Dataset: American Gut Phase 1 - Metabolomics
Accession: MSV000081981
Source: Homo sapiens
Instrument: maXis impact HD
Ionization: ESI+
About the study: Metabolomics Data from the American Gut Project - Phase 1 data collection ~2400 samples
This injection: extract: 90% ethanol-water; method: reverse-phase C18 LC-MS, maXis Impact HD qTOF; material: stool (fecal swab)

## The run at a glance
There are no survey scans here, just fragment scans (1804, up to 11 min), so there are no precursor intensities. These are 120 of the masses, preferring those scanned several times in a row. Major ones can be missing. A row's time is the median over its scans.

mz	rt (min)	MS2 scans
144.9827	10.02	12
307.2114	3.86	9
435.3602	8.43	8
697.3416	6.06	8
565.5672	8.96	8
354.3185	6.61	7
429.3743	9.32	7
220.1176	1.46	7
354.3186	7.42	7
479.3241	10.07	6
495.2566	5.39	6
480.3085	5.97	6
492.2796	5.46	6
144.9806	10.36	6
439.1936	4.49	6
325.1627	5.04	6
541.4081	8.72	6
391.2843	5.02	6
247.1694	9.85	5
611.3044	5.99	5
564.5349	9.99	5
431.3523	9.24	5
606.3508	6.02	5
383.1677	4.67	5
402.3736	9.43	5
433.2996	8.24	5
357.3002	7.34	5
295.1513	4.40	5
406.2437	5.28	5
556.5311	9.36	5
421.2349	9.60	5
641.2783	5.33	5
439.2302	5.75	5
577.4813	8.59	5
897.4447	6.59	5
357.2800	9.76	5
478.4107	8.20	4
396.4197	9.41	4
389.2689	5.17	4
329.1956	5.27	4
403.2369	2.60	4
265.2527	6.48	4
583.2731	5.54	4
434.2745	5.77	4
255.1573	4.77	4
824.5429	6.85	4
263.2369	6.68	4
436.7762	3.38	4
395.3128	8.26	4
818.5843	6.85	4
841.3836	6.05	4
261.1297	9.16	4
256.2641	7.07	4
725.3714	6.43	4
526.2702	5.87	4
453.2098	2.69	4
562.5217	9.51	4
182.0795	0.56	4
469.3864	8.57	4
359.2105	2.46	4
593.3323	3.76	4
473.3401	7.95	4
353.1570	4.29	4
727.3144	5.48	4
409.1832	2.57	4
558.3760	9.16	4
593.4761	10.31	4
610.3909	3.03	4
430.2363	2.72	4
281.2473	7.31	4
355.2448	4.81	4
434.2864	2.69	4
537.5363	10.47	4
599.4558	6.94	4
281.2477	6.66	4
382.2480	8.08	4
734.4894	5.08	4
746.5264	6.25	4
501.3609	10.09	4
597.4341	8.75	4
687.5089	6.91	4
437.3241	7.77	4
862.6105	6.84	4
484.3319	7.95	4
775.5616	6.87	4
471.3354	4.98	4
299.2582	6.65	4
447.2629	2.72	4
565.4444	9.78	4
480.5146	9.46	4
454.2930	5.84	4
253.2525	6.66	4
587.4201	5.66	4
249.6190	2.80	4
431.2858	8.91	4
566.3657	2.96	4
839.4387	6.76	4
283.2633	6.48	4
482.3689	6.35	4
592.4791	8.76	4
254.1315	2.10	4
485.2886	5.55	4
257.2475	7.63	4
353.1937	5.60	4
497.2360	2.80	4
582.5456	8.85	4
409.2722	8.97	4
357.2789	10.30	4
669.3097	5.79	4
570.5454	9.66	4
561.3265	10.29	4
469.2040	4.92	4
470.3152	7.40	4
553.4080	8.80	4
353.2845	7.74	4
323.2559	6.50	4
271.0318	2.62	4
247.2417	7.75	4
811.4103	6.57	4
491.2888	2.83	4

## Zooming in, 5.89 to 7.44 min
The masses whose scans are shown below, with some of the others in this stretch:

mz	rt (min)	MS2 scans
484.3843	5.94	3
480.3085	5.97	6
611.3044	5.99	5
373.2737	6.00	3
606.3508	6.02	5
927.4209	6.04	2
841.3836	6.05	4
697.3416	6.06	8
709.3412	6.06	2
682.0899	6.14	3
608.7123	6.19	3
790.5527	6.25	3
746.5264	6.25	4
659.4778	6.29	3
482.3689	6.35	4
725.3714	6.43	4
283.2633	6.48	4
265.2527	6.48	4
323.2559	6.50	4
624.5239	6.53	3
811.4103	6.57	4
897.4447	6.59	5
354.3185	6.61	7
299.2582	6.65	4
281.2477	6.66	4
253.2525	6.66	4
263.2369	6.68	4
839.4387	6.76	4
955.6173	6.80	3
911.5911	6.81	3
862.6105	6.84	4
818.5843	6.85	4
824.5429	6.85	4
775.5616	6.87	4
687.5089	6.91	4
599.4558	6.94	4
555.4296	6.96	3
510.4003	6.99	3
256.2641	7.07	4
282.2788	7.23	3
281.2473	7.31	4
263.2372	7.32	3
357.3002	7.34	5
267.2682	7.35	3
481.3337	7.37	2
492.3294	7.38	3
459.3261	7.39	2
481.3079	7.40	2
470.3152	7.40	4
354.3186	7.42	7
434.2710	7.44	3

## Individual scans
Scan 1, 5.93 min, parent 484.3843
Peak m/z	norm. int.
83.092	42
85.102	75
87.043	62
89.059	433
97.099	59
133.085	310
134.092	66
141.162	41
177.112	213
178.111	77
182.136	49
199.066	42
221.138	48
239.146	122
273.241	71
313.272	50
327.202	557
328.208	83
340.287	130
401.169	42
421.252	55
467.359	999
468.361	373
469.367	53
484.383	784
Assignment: [M+NH4]+ of C24H50O8; a weak lead is CCCCCCCCCCOCCOCCOCCOCCOCCOCCOCCO or something close to it. Estimated probability 0.56. Class: Organooxygen compounds.
Peak assignments:
85.102 C6H13+
89.059 C4H9O2+
133.085 C6H13O3+
177.112 C8H17O4+
221.138 C10H21O5+
327.202 C14H31O8+
467.359 C24H51O8+ (loss of NH3)
484.383 precursor

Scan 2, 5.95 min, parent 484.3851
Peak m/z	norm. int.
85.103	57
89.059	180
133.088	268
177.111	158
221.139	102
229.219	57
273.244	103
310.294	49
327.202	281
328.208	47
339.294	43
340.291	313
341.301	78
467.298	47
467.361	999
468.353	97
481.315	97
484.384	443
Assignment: Composition C24H54NO8+; not identified further.

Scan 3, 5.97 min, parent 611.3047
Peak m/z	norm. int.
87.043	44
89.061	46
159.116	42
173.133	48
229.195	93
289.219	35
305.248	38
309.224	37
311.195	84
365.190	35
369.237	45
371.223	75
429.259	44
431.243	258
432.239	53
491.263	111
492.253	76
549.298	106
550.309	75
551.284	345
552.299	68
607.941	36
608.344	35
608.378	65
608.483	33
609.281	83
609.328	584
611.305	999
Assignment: Tentative composition C29H48NaO12+. A better scan would help confirm this.

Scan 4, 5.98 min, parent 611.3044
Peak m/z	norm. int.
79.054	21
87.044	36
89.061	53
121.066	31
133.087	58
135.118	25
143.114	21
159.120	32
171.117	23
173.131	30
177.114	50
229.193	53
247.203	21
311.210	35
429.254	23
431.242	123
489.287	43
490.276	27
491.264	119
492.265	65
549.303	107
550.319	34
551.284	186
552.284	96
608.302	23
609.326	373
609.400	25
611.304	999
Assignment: Tentative composition C29H48NaO12+. A better scan would help confirm this.

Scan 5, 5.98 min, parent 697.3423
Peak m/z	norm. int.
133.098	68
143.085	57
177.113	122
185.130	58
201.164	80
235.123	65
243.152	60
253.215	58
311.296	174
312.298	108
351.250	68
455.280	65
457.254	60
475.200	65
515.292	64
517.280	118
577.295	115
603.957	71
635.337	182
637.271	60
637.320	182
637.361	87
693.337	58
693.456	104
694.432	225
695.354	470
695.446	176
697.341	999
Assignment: Tentative composition C33H54NaO14+. A better scan would help confirm this.

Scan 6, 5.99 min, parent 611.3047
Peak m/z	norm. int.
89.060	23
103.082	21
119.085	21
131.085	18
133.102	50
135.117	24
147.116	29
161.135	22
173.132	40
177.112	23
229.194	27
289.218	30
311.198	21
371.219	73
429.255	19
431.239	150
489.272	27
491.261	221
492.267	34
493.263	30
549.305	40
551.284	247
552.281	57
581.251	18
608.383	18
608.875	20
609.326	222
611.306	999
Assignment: Tentative composition C29H48NaO12+. A better scan would help confirm this. Estimated probability 0.80.
Peak assignments:
89.060 C4H9O2+
119.085 C9H11+
131.085 C10H11+
133.102 C10H13+
135.117 C10H15+
147.116 C11H15+
173.132 C13H17+
177.112 C8H17O4+
229.194 C17H25+
311.198 C19H28NaO2+
371.219 C21H32NaO4+
431.239 C23H36NaO6+
549.305 C28H46NaO9+ (loss of CH2O3)
611.306 precursor

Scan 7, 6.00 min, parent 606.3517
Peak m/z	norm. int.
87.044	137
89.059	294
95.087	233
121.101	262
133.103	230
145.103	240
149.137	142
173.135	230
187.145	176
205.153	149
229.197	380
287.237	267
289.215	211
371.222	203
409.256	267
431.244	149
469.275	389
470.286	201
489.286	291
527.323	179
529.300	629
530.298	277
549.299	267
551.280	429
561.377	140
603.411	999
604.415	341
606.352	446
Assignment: Tentative composition C29H52NO12+. A better scan would help confirm this.

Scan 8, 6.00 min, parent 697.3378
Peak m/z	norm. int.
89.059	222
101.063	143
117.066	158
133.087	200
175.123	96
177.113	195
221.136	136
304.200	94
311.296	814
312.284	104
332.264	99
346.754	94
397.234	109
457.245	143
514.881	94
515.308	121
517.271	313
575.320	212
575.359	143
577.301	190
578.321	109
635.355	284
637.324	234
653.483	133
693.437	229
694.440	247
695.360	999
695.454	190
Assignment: Tentative composition C33H54NaO14+. A better scan would help confirm this.

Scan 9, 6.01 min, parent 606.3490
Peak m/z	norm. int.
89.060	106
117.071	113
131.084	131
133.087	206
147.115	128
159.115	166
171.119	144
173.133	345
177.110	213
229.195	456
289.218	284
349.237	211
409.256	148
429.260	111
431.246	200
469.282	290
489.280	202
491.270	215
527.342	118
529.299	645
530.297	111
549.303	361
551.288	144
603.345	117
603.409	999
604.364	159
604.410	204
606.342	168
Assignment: Tentative composition C29H52NO12+. A better scan would help confirm this.

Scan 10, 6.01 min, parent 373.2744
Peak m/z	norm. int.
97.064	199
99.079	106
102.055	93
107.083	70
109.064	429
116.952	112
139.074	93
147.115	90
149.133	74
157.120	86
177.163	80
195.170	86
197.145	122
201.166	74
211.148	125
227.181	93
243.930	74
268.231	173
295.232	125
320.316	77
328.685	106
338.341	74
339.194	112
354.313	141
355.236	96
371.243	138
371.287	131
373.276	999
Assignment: Fragments with one fitting formula: 149.133 C11H17+, 102.055 C4H8NO2+. Formula: undetermined. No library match.

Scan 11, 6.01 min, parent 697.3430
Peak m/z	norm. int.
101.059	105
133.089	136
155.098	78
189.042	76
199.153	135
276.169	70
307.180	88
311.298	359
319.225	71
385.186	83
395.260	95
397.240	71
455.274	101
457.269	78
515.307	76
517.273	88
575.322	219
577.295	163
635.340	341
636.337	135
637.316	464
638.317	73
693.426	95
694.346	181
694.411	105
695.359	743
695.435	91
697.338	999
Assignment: Tentative composition C33H54NaO14+. A better scan would help confirm this.

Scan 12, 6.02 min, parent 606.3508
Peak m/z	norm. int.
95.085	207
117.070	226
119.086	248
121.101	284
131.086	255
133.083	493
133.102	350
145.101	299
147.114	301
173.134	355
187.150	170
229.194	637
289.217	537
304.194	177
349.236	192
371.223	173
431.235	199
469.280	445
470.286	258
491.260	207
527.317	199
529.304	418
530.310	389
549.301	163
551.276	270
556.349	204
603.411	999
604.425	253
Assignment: Tentative composition C29H52NO12+. A better scan would help confirm this. Estimated probability 0.80.
Peak assignments:
95.085 C7H11+
117.070 C9H9+
119.086 C9H11+
121.101 C9H13+
131.086 C10H11+
133.102 C10H13+
145.101 C11H13+
229.194 C17H25+
289.217 C19H29O2+
349.236 C21H33O4+
469.280 C25H41O8+
470.286 C25H42O8+•
491.260 C27H39O8+
530.310 C27H46O10+•

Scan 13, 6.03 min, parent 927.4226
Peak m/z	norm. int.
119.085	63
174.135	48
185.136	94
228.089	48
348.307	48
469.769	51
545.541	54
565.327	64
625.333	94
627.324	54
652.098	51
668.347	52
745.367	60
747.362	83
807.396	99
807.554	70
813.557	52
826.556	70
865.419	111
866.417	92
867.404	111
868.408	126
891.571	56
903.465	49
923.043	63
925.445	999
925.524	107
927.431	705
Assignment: Neutral losses: C2H4O2 to 867.404. Fragments with one fitting formula: 119.085 C9H11+. Formula: undetermined. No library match.

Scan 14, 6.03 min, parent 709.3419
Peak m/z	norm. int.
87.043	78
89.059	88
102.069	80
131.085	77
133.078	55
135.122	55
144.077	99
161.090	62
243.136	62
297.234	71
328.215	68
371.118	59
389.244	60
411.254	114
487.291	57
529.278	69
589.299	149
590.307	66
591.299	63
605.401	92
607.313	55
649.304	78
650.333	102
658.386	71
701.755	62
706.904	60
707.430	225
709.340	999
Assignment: Tentative composition C34H54NaO14+. A better scan would help confirm this.

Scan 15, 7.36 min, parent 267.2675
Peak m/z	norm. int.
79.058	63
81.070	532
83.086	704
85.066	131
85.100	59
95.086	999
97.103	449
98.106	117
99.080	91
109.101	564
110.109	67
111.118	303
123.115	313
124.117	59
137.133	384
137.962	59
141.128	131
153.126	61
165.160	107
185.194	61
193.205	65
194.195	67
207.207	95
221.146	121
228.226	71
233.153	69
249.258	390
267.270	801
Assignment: Ranked ion formulas (unconfirmed): C18H35O+ 0.94. If C18H35O+: peaks explained: 249.258 C18H33+, 153.126 C10H17O+, 141.128 C9H17O+, 137.133 C10H17+, 109.101 C8H13+, 99.080 C6H11O+, 95.086 C7H11+, 85.100 C6H13+, 83.086 C6H11+, 81.070 C6H9+. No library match.

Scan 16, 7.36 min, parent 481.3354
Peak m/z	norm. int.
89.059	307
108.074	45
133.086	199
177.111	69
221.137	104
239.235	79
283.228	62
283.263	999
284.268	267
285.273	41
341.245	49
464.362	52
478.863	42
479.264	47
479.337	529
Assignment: Fragments with one fitting formula: 133.086 C6H13O3+, 89.059 C4H9O2+. Formula: undetermined. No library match.

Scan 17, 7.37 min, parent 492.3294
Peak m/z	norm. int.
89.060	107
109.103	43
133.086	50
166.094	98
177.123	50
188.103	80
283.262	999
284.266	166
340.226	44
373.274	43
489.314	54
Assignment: Tentative composition C28H46NO6+. A better scan would help confirm this. Estimated probability 0.82.
Peak assignments:
283.262 C18H35O2+
373.274 C24H37O3+

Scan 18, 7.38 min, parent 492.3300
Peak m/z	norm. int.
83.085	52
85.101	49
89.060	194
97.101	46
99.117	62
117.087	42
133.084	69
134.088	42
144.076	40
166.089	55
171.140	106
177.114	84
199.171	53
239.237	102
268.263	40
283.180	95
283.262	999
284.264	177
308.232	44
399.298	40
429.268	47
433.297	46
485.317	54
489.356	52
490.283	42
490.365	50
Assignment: Tentative composition C28H46NO6+. A better scan would help confirm this. Estimated probability 0.84.
Peak assignments:
83.085 C6H11+
85.101 C6H13+
97.101 C7H13+
99.117 C7H15+
239.237 C16H31O+
268.263 C17H34NO+
283.262 C18H35O2+

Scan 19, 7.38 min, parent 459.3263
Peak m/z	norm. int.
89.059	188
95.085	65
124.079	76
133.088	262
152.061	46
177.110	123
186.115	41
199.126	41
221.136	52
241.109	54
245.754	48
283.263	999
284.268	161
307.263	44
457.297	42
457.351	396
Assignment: Fragments with one fitting formula: 95.085 C7H11+, 89.059 C4H9O2+. Formula: undetermined. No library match.

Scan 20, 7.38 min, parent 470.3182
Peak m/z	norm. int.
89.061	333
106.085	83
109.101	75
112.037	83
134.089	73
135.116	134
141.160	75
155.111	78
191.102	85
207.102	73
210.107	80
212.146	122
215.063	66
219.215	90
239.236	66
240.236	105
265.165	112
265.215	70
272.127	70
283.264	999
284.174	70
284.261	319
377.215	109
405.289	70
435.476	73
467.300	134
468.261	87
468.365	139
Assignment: Fragments with one fitting formula: 135.116 C10H15+, 109.101 C8H13+, 106.085 C4H12NO2+. Formula: undetermined. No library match.

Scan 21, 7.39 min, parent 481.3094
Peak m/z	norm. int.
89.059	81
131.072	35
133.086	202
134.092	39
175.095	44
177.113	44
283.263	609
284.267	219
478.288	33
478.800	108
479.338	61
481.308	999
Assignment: Fragments with one fitting formula: 133.086 C6H13O3+, 89.059 C4H9O2+. Formula: undetermined. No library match.

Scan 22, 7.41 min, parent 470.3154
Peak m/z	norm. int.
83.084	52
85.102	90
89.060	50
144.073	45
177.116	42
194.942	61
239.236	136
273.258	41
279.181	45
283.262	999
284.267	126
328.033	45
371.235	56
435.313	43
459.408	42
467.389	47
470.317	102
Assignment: Fragments with one fitting formula: 89.060 C4H9O2+, 85.102 C6H13+. Formula: undetermined. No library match.

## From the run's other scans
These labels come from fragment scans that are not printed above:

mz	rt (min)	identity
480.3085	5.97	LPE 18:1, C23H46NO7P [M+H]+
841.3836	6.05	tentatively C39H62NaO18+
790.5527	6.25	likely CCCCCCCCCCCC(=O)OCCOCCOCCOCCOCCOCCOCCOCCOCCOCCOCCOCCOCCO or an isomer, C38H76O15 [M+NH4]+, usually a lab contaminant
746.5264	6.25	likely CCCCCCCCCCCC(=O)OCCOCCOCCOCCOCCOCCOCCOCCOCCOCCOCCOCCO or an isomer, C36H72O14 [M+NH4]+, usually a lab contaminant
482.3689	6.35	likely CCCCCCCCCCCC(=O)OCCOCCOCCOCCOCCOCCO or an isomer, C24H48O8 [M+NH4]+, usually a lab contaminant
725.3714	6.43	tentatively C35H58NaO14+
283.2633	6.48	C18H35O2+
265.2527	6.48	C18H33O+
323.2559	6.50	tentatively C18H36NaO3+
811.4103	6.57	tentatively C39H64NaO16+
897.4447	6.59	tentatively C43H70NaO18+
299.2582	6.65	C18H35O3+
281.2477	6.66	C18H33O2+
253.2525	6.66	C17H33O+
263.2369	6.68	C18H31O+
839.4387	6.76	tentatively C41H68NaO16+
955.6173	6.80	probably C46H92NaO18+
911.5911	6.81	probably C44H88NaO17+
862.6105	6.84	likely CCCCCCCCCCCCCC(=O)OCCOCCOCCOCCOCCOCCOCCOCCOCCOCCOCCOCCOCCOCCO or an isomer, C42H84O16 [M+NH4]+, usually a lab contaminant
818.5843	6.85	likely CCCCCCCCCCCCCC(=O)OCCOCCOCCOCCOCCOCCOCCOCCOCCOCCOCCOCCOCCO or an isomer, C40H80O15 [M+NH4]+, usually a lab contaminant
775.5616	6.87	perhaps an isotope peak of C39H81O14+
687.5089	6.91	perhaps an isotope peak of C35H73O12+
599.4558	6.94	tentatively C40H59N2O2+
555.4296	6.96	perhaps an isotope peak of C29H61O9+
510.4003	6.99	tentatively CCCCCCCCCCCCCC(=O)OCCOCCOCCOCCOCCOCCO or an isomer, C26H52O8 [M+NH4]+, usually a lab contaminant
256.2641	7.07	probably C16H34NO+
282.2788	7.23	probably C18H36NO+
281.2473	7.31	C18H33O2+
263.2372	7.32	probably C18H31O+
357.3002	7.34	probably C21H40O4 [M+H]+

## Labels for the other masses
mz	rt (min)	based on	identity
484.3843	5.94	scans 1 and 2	tentatively CCCCCCCCCCOCCOCCOCCOCCOCCOCCOCCO or an isomer, C24H50O8 [M+NH4]+, usually a lab contaminant
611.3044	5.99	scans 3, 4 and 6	tentatively C29H48NaO12+
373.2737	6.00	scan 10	unknown
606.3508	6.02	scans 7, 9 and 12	tentatively C29H52NO12+
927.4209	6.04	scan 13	unknown
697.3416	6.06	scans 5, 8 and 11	tentatively C33H54NaO14+
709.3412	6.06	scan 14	tentatively C34H54NaO14+
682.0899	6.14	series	probably a PEG-type polymer or detergent, in a series 44.026 Da apart in neutral mass
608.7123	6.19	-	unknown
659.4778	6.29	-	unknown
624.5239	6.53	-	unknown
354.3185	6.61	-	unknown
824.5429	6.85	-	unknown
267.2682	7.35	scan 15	unknown
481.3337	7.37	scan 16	unknown
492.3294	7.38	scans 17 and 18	tentatively C28H46NO6+
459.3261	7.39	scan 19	unknown
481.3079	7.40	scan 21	unknown
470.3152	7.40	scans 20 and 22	unknown
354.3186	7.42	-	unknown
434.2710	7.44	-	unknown